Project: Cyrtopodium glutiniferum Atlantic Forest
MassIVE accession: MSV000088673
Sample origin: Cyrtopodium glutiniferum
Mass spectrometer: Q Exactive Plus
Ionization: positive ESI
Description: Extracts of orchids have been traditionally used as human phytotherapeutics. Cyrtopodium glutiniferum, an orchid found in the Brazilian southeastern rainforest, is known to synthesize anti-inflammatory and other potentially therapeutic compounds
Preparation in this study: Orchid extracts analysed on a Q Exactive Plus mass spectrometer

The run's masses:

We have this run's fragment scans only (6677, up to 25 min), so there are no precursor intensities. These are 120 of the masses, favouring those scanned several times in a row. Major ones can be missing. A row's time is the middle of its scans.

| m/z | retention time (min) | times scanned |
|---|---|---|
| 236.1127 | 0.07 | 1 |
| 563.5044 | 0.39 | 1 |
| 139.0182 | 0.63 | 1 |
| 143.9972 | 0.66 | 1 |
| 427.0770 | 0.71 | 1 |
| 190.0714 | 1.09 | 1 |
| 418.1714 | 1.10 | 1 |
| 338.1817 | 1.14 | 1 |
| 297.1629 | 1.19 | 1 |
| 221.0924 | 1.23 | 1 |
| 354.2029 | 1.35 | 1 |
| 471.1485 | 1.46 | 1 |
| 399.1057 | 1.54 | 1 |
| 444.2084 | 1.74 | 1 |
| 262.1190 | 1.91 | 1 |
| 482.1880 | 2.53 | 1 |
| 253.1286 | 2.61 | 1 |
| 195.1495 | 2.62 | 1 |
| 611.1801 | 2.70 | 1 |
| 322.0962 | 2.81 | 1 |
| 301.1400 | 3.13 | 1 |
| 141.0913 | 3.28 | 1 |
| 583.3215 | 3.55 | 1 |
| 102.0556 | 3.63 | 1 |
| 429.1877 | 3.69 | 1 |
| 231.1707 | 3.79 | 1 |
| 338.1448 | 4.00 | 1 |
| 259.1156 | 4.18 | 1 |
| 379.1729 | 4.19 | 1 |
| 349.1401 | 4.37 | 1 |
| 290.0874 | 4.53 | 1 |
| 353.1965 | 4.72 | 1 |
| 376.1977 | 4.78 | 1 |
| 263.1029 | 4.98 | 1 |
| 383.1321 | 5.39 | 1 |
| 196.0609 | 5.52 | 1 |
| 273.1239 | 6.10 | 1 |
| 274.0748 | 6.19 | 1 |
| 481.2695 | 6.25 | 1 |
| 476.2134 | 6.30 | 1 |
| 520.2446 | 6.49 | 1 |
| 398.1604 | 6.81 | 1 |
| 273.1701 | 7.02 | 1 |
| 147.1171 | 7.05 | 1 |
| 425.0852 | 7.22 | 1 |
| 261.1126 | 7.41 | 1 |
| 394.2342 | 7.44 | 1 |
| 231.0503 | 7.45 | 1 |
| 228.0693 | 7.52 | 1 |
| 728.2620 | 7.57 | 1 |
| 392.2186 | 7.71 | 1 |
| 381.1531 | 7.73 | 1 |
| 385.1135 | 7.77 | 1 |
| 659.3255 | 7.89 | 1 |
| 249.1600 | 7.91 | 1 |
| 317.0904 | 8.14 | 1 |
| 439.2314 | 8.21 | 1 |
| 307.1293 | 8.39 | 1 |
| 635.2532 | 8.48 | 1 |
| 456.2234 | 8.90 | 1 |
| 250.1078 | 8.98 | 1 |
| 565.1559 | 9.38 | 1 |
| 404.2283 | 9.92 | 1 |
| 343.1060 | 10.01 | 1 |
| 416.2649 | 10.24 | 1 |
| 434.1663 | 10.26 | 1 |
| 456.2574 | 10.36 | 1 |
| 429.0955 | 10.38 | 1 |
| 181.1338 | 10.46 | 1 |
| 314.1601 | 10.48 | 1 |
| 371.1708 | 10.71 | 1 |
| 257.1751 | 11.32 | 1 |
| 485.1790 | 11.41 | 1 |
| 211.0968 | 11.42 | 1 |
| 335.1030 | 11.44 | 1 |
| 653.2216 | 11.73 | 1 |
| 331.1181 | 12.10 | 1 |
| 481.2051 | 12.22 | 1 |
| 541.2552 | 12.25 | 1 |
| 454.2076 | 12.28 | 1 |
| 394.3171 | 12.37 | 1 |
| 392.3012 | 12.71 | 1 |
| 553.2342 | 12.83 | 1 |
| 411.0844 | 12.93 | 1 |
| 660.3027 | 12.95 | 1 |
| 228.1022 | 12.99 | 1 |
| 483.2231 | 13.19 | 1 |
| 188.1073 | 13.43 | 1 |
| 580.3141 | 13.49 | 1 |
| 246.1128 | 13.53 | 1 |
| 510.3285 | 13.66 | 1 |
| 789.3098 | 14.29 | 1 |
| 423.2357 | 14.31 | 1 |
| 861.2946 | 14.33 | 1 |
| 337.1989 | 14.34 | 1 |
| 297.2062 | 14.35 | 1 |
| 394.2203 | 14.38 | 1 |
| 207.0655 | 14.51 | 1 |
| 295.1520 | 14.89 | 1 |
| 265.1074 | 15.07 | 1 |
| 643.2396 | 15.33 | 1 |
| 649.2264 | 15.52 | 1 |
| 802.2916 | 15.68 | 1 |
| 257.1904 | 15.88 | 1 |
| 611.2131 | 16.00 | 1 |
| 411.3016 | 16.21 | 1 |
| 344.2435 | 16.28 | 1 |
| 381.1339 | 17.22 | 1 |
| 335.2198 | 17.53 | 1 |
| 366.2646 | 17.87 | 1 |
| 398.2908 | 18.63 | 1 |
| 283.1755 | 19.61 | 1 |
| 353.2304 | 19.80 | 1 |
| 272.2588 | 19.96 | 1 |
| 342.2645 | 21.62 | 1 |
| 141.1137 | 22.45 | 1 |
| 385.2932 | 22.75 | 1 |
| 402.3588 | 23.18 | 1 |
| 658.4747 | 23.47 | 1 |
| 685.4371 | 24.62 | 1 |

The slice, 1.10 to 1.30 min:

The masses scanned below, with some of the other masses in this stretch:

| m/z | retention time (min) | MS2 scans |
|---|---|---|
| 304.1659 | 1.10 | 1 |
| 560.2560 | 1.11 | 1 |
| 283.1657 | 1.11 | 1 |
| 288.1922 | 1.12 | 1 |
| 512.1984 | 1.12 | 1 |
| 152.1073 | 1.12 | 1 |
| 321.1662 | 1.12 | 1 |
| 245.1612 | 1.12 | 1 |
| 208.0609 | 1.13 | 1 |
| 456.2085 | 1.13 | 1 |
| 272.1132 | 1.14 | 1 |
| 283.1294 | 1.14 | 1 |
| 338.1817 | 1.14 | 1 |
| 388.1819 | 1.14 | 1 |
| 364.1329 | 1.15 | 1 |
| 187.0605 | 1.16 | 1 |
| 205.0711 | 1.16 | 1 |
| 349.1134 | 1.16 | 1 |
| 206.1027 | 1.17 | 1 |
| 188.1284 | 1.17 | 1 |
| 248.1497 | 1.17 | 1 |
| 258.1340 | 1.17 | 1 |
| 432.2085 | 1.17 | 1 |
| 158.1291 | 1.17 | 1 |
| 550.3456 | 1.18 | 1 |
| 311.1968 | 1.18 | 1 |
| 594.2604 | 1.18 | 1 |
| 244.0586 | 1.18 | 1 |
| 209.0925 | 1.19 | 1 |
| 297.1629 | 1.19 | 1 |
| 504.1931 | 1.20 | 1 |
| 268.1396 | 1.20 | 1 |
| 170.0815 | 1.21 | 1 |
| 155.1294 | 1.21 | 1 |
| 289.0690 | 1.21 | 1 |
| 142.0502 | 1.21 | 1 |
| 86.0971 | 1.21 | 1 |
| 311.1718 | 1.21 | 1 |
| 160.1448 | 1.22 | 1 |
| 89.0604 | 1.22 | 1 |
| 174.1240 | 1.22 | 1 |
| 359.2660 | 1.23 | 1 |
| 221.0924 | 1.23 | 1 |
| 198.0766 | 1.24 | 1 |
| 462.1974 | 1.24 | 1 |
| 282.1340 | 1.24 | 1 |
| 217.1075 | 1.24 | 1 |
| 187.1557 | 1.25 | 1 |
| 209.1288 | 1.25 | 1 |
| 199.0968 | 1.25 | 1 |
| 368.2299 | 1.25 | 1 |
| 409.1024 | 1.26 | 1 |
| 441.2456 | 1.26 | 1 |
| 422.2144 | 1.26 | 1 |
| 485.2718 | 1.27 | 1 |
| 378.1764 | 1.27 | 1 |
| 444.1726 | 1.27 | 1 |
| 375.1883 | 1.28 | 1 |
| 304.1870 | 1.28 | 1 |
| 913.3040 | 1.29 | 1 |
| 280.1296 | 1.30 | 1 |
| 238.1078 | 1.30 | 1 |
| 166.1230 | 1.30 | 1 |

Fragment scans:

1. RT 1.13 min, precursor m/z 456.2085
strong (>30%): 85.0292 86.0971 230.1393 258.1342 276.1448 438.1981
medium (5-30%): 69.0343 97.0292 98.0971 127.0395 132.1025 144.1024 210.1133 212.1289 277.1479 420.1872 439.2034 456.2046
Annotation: Composition C18H34NO12+; not identified further. (p = 1.00).
Assigned peaks:
m/z 438.1981 C18H32NO11+
m/z 276.1448 C12H22NO6+
m/z 258.1342 C12H20NO5+
m/z 230.1393 C11H20NO4+
m/z 212.1289 C11H18NO3+
m/z 210.1133 C11H16NO3+
m/z 144.1024 C7H14NO2+
m/z 132.1025 C6H14NO2+
m/z 127.0395 C6H7O3+
m/z 98.0971 C6H12N+
m/z 97.0292 C5H5O2+
m/z 86.0971 C5H12N+
m/z 85.0292 C4H5O2+
m/z 69.0343 C4H5O+

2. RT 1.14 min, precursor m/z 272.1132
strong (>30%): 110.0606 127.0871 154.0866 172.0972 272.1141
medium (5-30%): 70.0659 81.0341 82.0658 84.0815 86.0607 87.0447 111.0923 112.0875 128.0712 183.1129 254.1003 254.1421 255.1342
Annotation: Composition C12H18NO6+; not identified further. This scan alone may not settle the call. (p = 0.93).
Assigned peaks:
m/z 272.1141 C12H18NO6+ precursor
m/z 172.0972 C8H14NO3+
m/z 154.0866 C8H12NO2+
m/z 128.0712 C6H10NO2+
m/z 110.0606 C6H8NO+
m/z 87.0447 C4H7O2+
m/z 86.0607 C4H8NO+
m/z 84.0815 C5H10N+
m/z 82.0658 C5H8N+
m/z 81.0341 C5H5O+
m/z 70.0659 C4H8N+

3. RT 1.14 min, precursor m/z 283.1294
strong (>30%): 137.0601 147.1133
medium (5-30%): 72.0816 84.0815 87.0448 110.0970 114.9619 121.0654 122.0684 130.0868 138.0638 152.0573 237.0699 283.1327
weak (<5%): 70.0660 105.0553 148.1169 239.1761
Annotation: Ion formula probably C13H19N2O5+. (p = 0.57).
Assigned peaks:
m/z 283.1327 C13H19N2O5+ precursor
m/z 147.1133 C6H15N2O2+
m/z 137.0601 C8H9O2+
m/z 130.0868 C6H12NO2+
m/z 121.0654 C8H9O+
m/z 110.0970 C7H12N+
m/z 105.0553 C4H9O3+
m/z 87.0448 C4H7O2+
m/z 84.0815 C5H10N+
m/z 72.0816 C4H10N+
m/z 70.0660 C4H8N+

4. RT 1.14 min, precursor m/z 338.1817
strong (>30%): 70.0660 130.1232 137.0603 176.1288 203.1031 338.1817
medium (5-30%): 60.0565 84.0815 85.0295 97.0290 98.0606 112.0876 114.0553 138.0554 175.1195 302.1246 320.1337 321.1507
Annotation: Mass differences fit C6H10O5 to 176.1288. By mass alone: 138.0554 C7H8NO2+, 130.1232 C7H16NO+, 114.0553 C5H8NO2+, 112.0876 C5H10N3+, 98.0606 C5H8NO+, 97.0290 C5H5O2+, 84.0815 C5H10N+, 70.0660 C4H8N+.

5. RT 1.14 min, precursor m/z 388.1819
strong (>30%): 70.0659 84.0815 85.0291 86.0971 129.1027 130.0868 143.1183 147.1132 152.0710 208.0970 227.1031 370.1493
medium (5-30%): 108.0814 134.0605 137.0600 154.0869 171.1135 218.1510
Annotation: By mass alone: 171.1135 C8H15N2O2+, 154.0869 C8H12NO2+, 152.0710 C8H10NO2+, 147.1132 C6H15N2O2+, 143.1183 C7H15N2O+, 130.0868 C6H12NO2+, 129.1027 C6H13N2O+, 108.0814 C7H10N+, 86.0971 C5H12N+, 85.0291 C4H5O2+, 84.0815 C5H10N+, 70.0659 C4H8N+.

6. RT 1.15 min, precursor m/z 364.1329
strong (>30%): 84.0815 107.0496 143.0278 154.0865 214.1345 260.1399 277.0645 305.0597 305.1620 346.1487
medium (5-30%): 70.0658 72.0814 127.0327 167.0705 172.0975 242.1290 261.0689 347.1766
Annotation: Mass differences fit C3H9N to 305.0597. By mass alone: 172.0975 C8H14NO3+, 107.0496 C7H7O+, 84.0815 C5H10N+, 72.0814 C4H10N+, 70.0658 C4H8N+.

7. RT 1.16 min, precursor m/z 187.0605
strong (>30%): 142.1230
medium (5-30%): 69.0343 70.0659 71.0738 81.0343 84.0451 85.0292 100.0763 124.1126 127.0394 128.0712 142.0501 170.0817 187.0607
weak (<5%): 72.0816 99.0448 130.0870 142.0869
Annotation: Composition C8H11O5+; not identified further. This scan alone may not settle the call. Some main peaks are unassigned, so the spectrum may be mixed.

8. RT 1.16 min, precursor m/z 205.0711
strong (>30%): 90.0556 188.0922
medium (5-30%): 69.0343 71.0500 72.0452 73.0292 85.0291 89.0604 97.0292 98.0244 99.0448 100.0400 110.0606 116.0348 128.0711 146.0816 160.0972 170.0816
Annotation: Ion formula probably C8H13O6+. Some main peaks are unassigned, so the spectrum may be mixed.

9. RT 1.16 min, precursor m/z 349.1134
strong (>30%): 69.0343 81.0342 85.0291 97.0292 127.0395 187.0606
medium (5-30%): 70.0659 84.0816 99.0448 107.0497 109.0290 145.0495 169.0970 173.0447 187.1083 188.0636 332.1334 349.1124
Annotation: Mass differences fit C6H10O5 to 187.0606. By mass alone: 127.0395 C6H7O3+, 109.0290 C6H5O2+, 107.0497 C7H7O+, 99.0448 C5H7O2+, 97.0292 C5H5O2+, 85.0291 C4H5O2+, 84.0816 C5H10N+, 81.0342 C5H5O+, 70.0659 C4H8N+, 69.0343 C4H5O+.

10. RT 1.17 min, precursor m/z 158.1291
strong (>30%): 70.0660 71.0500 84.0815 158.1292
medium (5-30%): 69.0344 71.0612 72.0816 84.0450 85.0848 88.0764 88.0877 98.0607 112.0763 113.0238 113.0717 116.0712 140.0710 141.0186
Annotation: C7H16N3O+; most likely C7H15N3O as [M+H]+. No structure assigned. (p = 0.74).
Assigned peaks:
m/z 158.1292 C7H16N3O+ precursor
m/z 113.0717 C5H9N2O+
m/z 112.0763 C6H10NO+
m/z 98.0607 C5H8NO+
m/z 88.0877 C3H10N3+
m/z 88.0764 C4H10NO+
m/z 84.0815 C5H10N+
m/z 84.0450 C4H6NO+
m/z 72.0816 C4H10N+
m/z 71.0612 C3H7N2+
m/z 71.0500 C4H7O+
m/z 70.0660 C4H8N+
m/z 69.0344 C4H5O+

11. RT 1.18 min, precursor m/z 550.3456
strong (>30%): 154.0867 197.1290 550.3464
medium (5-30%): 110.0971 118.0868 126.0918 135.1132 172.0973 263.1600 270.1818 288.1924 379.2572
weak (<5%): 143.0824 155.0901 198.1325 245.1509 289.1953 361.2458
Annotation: By mass alone: 172.0973 C8H14NO3+, 154.0867 C8H12NO2+, 143.0824 C6H11N2O2+, 135.1132 C5H15N2O2+, 126.0918 C7H12NO+, 118.0868 C5H12NO2+, 110.0971 C7H12N+.

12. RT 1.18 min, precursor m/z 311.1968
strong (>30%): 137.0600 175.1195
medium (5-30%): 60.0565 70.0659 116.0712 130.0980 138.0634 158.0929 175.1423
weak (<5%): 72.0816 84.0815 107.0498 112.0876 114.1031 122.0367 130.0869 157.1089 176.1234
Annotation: By mass alone: 130.0980 C5H12N3O+, 116.0712 C5H10NO2+, 70.0659 C4H8N+.

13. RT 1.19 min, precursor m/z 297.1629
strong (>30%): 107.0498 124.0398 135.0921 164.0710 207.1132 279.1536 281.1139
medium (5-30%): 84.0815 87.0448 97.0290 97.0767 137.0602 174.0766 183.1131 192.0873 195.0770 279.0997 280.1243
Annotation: Mass differences fit H2O to 279.1536. By mass alone: 135.0921 C8H11N2+, 124.0398 C6H6NO2+, 107.0498 C7H7O+, 97.0767 C5H9N2+, 97.0290 C5H5O2+, 87.0448 C4H7O2+, 84.0815 C5H10N+.

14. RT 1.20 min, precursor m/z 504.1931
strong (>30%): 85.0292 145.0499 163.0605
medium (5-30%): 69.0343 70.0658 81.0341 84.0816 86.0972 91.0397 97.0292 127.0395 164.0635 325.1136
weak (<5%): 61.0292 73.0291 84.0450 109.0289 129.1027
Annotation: Ion formula probably C18H34NO15+. (p = 0.79).
Assigned peaks:
m/z 163.0605 C6H11O5+
m/z 145.0499 C6H9O4+
m/z 127.0395 C6H7O3+
m/z 109.0289 C6H5O2+
m/z 97.0292 C5H5O2+
m/z 91.0397 C3H7O3+
m/z 85.0292 C4H5O2+
m/z 81.0341 C5H5O+
m/z 73.0291 C3H5O2+
m/z 69.0343 C4H5O+
m/z 61.0292 C2H5O2+

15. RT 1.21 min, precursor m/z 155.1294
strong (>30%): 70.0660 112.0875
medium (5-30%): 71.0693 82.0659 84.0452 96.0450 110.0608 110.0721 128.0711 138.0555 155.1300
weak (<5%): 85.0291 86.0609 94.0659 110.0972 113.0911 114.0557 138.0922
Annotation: C7H15N4+; most likely C7H14N4 as [M+H]+. No structure assigned. (p = 0.85).
Assigned peaks:
m/z 155.1300 C7H15N4+ precursor
m/z 112.0875 C5H10N3+
m/z 110.0721 C5H8N3+
m/z 82.0659 C5H8N+
m/z 70.0660 C4H8N+

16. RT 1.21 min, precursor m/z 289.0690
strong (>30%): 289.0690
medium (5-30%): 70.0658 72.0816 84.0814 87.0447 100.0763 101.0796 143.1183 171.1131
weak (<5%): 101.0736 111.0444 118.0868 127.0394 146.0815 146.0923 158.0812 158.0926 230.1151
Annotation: By mass alone: 127.0394 C6H7O3+, 118.0868 C5H12NO2+, 111.0444 C6H7O2+, 100.0763 C5H10NO+, 87.0447 C4H7O2+, 84.0814 C5H10N+, 72.0816 C4H10N+, 70.0658 C4H8N+.

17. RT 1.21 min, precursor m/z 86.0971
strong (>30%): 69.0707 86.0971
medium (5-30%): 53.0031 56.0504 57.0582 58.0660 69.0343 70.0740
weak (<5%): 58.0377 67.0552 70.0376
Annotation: Mass differences fit NH3 to 69.0707. By mass alone: 69.0707 C5H9+.

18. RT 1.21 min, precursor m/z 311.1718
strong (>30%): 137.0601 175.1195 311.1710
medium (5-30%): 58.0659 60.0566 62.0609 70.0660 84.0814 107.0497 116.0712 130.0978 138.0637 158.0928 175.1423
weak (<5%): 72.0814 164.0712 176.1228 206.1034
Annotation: C14H23N4O4+; most likely C14H22N4O4 as [M+H]+. No structure assigned. (p = 0.84). Likely class: Carboxylic acids and derivatives.
Assigned peaks:
m/z 311.1710 C14H23N4O4+ precursor
m/z 175.1195 C6H15N4O2+
m/z 158.0928 C6H12N3O2+
m/z 137.0601 C8H9O2+
m/z 130.0978 C5H12N3O+
m/z 116.0712 C5H10NO2+
m/z 107.0497 C7H7O+
m/z 84.0814 C5H10N+
m/z 70.0660 C4H8N+
m/z 62.0609 C2H8NO+
m/z 58.0659 C3H8N+
Chance of each structure for C14H22N4O4 [M+H]+:
COc1cc(CNC(CCCNC(=N)N)C(=O)O)ccc1O, p=0.33
COc1cc(CNC(=N)NCCCC(N)C(=O)O)ccc1O, p=0.09
not listed, p=0.58

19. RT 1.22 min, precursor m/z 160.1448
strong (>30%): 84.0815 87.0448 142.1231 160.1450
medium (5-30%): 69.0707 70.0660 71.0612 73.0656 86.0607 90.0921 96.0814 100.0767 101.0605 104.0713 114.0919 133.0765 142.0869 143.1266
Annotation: C7H18N3O+; most likely C7H17N3O as [M+H]+. No structure assigned. (p = 0.78).
Assigned peaks:
m/z 160.1450 C7H18N3O+ precursor
m/z 114.0919 C6H12NO+
m/z 100.0767 C5H10NO+
m/z 96.0814 C6H10N+
m/z 90.0921 C4H12NO+
m/z 86.0607 C4H8NO+
m/z 84.0815 C5H10N+
m/z 73.0656 C4H9O+
m/z 71.0612 C3H7N2+
m/z 70.0660 C4H8N+
m/z 69.0707 C5H9+
Chance of each structure for C7H17N3O [M+H]+:
1-(4-hydroxybutyl)-2,3-dimethylguanidine, CN=C(NC)NCCCCO, p=0.14
not listed, p=0.86

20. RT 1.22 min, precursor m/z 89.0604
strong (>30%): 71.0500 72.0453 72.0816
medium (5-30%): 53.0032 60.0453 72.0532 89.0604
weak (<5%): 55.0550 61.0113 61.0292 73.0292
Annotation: Mass differences fit H2O to 71.0500. By mass alone: 71.0500 C4H7O+.

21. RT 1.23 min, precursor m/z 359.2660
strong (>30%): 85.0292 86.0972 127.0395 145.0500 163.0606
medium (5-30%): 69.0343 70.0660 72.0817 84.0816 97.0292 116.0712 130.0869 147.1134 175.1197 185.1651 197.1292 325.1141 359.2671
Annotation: By mass alone: 147.1134 C6H15N2O2+, 130.0869 C6H12NO2+, 127.0395 C6H7O3+, 116.0712 C5H10NO2+, 97.0292 C5H5O2+, 86.0972 C5H12N+, 85.0292 C4H5O2+, 84.0816 C5H10N+, 72.0817 C4H10N+, 70.0660 C4H8N+, 69.0343 C4H5O+.

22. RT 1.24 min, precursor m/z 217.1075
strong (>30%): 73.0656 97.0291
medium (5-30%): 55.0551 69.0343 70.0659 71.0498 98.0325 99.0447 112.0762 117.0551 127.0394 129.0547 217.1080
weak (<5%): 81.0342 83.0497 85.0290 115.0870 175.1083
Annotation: Mass differences fit C6H10O5 to 55.0551. By mass alone: 127.0394 C6H7O3+, 117.0551 C5H9O3+, 112.0762 C6H10NO+, 99.0447 C5H7O2+, 97.0291 C5H5O2+, 73.0656 C4H9O+, 71.0498 C4H7O+, 70.0659 C4H8N+, 69.0343 C4H5O+.

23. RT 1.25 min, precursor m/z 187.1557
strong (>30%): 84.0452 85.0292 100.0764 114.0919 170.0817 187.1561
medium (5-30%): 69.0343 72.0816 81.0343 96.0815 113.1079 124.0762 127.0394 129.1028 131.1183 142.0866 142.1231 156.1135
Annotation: Ion formula probably C8H19N4O+. The call may need more than this one scan. (p = 0.83).
Assigned peaks:
m/z 187.1561 C8H19N4O+ precursor
m/z 156.1135 C7H14N3O+
m/z 131.1183 C6H15N2O+
m/z 129.1028 C6H13N2O+
m/z 114.0919 C6H12NO+
m/z 113.1079 C6H13N2+
m/z 100.0764 C5H10NO+
m/z 96.0815 C6H10N+
m/z 84.0452 C4H6NO+
m/z 81.0343 C5H5O+
m/z 72.0816 C4H10N+
m/z 69.0343 C4H5O+

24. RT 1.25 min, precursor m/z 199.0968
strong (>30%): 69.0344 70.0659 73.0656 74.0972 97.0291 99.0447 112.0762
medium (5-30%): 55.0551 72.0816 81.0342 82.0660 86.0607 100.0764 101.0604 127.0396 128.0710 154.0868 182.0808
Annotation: By mass alone: 154.0868 C8H12NO2+, 128.0710 C6H10NO2+, 127.0396 C6H7O3+, 101.0604 C5H9O2+, 99.0447 C5H7O2+, 97.0291 C5H5O2+, 82.0660 C5H8N+, 81.0342 C5H5O+, 73.0656 C4H9O+, 70.0659 C4H8N+, 69.0344 C4H5O+.

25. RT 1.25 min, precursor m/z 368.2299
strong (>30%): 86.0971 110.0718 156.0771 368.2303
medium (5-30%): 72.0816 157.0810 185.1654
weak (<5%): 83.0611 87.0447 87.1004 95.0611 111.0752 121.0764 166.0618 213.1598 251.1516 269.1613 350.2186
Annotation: C17H30N5O4+; most likely C17H29N5O4 as [M+H]+. No structure assigned. (p = 0.98). Likely class: Polypeptides.
Assigned peaks:
m/z 368.2303 C17H30N5O4+ precursor
m/z 269.1613 C12H21N4O3+
m/z 185.1654 C10H21N2O+
m/z 156.0771 C6H10N3O2+
m/z 110.0718 C5H8N3+
m/z 86.0971 C5H12N+
m/z 72.0816 C4H10N+

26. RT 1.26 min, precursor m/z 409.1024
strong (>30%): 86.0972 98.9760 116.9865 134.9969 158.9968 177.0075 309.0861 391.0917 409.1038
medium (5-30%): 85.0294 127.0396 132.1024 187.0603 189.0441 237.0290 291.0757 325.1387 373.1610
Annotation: By mass alone: 132.1024 C6H14NO2+, 127.0396 C6H7O3+, 86.0972 C5H12N+, 85.0294 C4H5O2+.

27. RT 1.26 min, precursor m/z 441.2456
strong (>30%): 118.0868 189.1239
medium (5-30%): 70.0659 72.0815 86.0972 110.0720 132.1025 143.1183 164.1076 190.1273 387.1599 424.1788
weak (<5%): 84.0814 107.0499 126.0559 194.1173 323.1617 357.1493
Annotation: By mass alone: 164.1076 C10H14NO+, 143.1183 C7H15N2O+, 132.1025 C6H14NO2+, 118.0868 C5H12NO2+, 110.0720 C5H8N3+, 86.0972 C5H12N+, 72.0815 C4H10N+, 70.0659 C4H8N+. Ranked ion formulas (unconfirmed): C18H37N2O10+ 0.09.

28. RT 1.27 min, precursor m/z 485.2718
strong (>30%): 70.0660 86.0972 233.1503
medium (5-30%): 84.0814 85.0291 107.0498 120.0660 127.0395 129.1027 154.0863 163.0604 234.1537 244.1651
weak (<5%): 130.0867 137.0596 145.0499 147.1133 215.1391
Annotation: By mass alone: 129.1027 C6H13N2O+, 127.0395 C6H7O3+, 120.0660 C4H10NO3+, 107.0498 C7H7O+, 86.0972 C5H12N+, 85.0291 C4H5O2+, 84.0814 C5H10N+, 70.0660 C4H8N+.

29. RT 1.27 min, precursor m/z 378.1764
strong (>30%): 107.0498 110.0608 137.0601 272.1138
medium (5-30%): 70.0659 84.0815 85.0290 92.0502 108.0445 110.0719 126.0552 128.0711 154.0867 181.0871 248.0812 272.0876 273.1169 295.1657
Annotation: Ion formula probably C16H28NO9+. (p = 0.76).
Assigned peaks:
m/z 272.1138 C12H18NO6+
m/z 181.0871 C10H13O3+
m/z 154.0867 C8H12NO2+
m/z 137.0601 C8H9O2+
m/z 107.0498 C7H7O+
m/z 85.0290 C4H5O2+

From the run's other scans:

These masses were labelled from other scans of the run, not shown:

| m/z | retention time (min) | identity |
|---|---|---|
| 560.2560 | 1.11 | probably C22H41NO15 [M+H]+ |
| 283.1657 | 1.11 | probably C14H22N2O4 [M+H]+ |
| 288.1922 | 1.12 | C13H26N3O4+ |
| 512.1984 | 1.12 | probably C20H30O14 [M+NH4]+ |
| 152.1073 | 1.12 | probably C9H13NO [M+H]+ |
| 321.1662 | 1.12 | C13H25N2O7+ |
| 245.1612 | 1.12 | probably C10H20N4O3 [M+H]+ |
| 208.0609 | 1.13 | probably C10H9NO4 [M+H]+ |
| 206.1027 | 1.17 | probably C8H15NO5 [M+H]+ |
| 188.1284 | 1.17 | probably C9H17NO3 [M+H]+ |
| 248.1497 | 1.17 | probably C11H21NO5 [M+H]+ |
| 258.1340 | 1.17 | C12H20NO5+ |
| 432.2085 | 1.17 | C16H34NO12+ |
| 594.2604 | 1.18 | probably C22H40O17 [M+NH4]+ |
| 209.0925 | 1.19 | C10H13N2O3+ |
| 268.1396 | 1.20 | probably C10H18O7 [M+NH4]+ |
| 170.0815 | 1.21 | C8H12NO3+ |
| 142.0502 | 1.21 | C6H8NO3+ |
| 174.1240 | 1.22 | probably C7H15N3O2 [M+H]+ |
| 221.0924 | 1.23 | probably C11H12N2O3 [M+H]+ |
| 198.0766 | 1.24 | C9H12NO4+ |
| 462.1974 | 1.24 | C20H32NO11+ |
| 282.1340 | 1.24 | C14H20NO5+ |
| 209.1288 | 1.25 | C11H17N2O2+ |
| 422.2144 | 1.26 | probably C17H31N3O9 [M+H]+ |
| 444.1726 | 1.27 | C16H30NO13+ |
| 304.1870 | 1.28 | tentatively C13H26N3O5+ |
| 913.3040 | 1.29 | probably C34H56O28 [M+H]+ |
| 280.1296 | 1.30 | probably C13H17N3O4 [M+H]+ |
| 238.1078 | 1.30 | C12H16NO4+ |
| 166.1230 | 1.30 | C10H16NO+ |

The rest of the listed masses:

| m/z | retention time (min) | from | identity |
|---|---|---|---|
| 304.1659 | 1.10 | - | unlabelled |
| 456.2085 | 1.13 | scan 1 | C18H34NO12+ |
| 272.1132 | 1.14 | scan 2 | probably C12H18NO6+ |
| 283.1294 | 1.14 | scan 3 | tentatively C13H19N2O5+ |
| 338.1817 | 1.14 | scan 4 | unlabelled |
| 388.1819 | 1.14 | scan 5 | unlabelled |
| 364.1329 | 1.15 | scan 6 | unlabelled |
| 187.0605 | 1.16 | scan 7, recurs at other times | probably C8H11O5+ (the spectrum may be mixed) (perhaps background, or a peak's tail) |
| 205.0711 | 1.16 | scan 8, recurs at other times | tentatively C8H13O6+ (the spectrum may be mixed) (perhaps background, or a peak's tail) |
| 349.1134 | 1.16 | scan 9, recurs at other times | unlabelled (perhaps background, or a peak's tail) |
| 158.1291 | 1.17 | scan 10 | probably C7H15N3O [M+H]+ |
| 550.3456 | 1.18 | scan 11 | unlabelled |
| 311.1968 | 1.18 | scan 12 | unlabelled |
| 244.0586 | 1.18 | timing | probably [M+K]+ of the molecule that gives 206.1027 (C8H15NO5) |
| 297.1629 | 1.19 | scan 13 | unlabelled |
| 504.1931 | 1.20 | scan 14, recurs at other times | tentatively C18H34NO15+ (perhaps background, or a peak's tail) |
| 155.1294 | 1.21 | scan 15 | probably C7H14N4 [M+H]+ |
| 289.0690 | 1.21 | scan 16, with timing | probably [M+K]+ of the molecule that gives 268.1396 (C10H18O7) |
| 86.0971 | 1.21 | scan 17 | unlabelled |
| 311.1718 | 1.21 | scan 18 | probably C14H22N4O4 [M+H]+ |
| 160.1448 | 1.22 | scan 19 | probably C7H17N3O [M+H]+ |
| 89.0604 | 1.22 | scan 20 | unlabelled |
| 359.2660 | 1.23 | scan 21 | unlabelled |
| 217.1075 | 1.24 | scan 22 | unlabelled |
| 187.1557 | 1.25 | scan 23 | tentatively C8H19N4O+ |
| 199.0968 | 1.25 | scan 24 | unlabelled |
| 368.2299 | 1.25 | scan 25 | probably C17H29N5O4 [M+H]+ |
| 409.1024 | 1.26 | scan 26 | unlabelled |
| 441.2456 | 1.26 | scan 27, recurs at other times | unlabelled (perhaps background, or a peak's tail) |
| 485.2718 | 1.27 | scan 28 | unlabelled |
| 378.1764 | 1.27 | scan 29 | tentatively C16H28NO9+ |
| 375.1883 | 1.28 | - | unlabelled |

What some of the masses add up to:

- At 1.17 min, 2 masses probably come from one molecule, C8H15NO5: 206.1027 [M+H]+ and 244.0586 [M+K]+.
- At 1.20 min, 2 masses probably come from one molecule, C10H18O7: 268.1396 [M+NH4]+ and 289.0690 [M+K]+.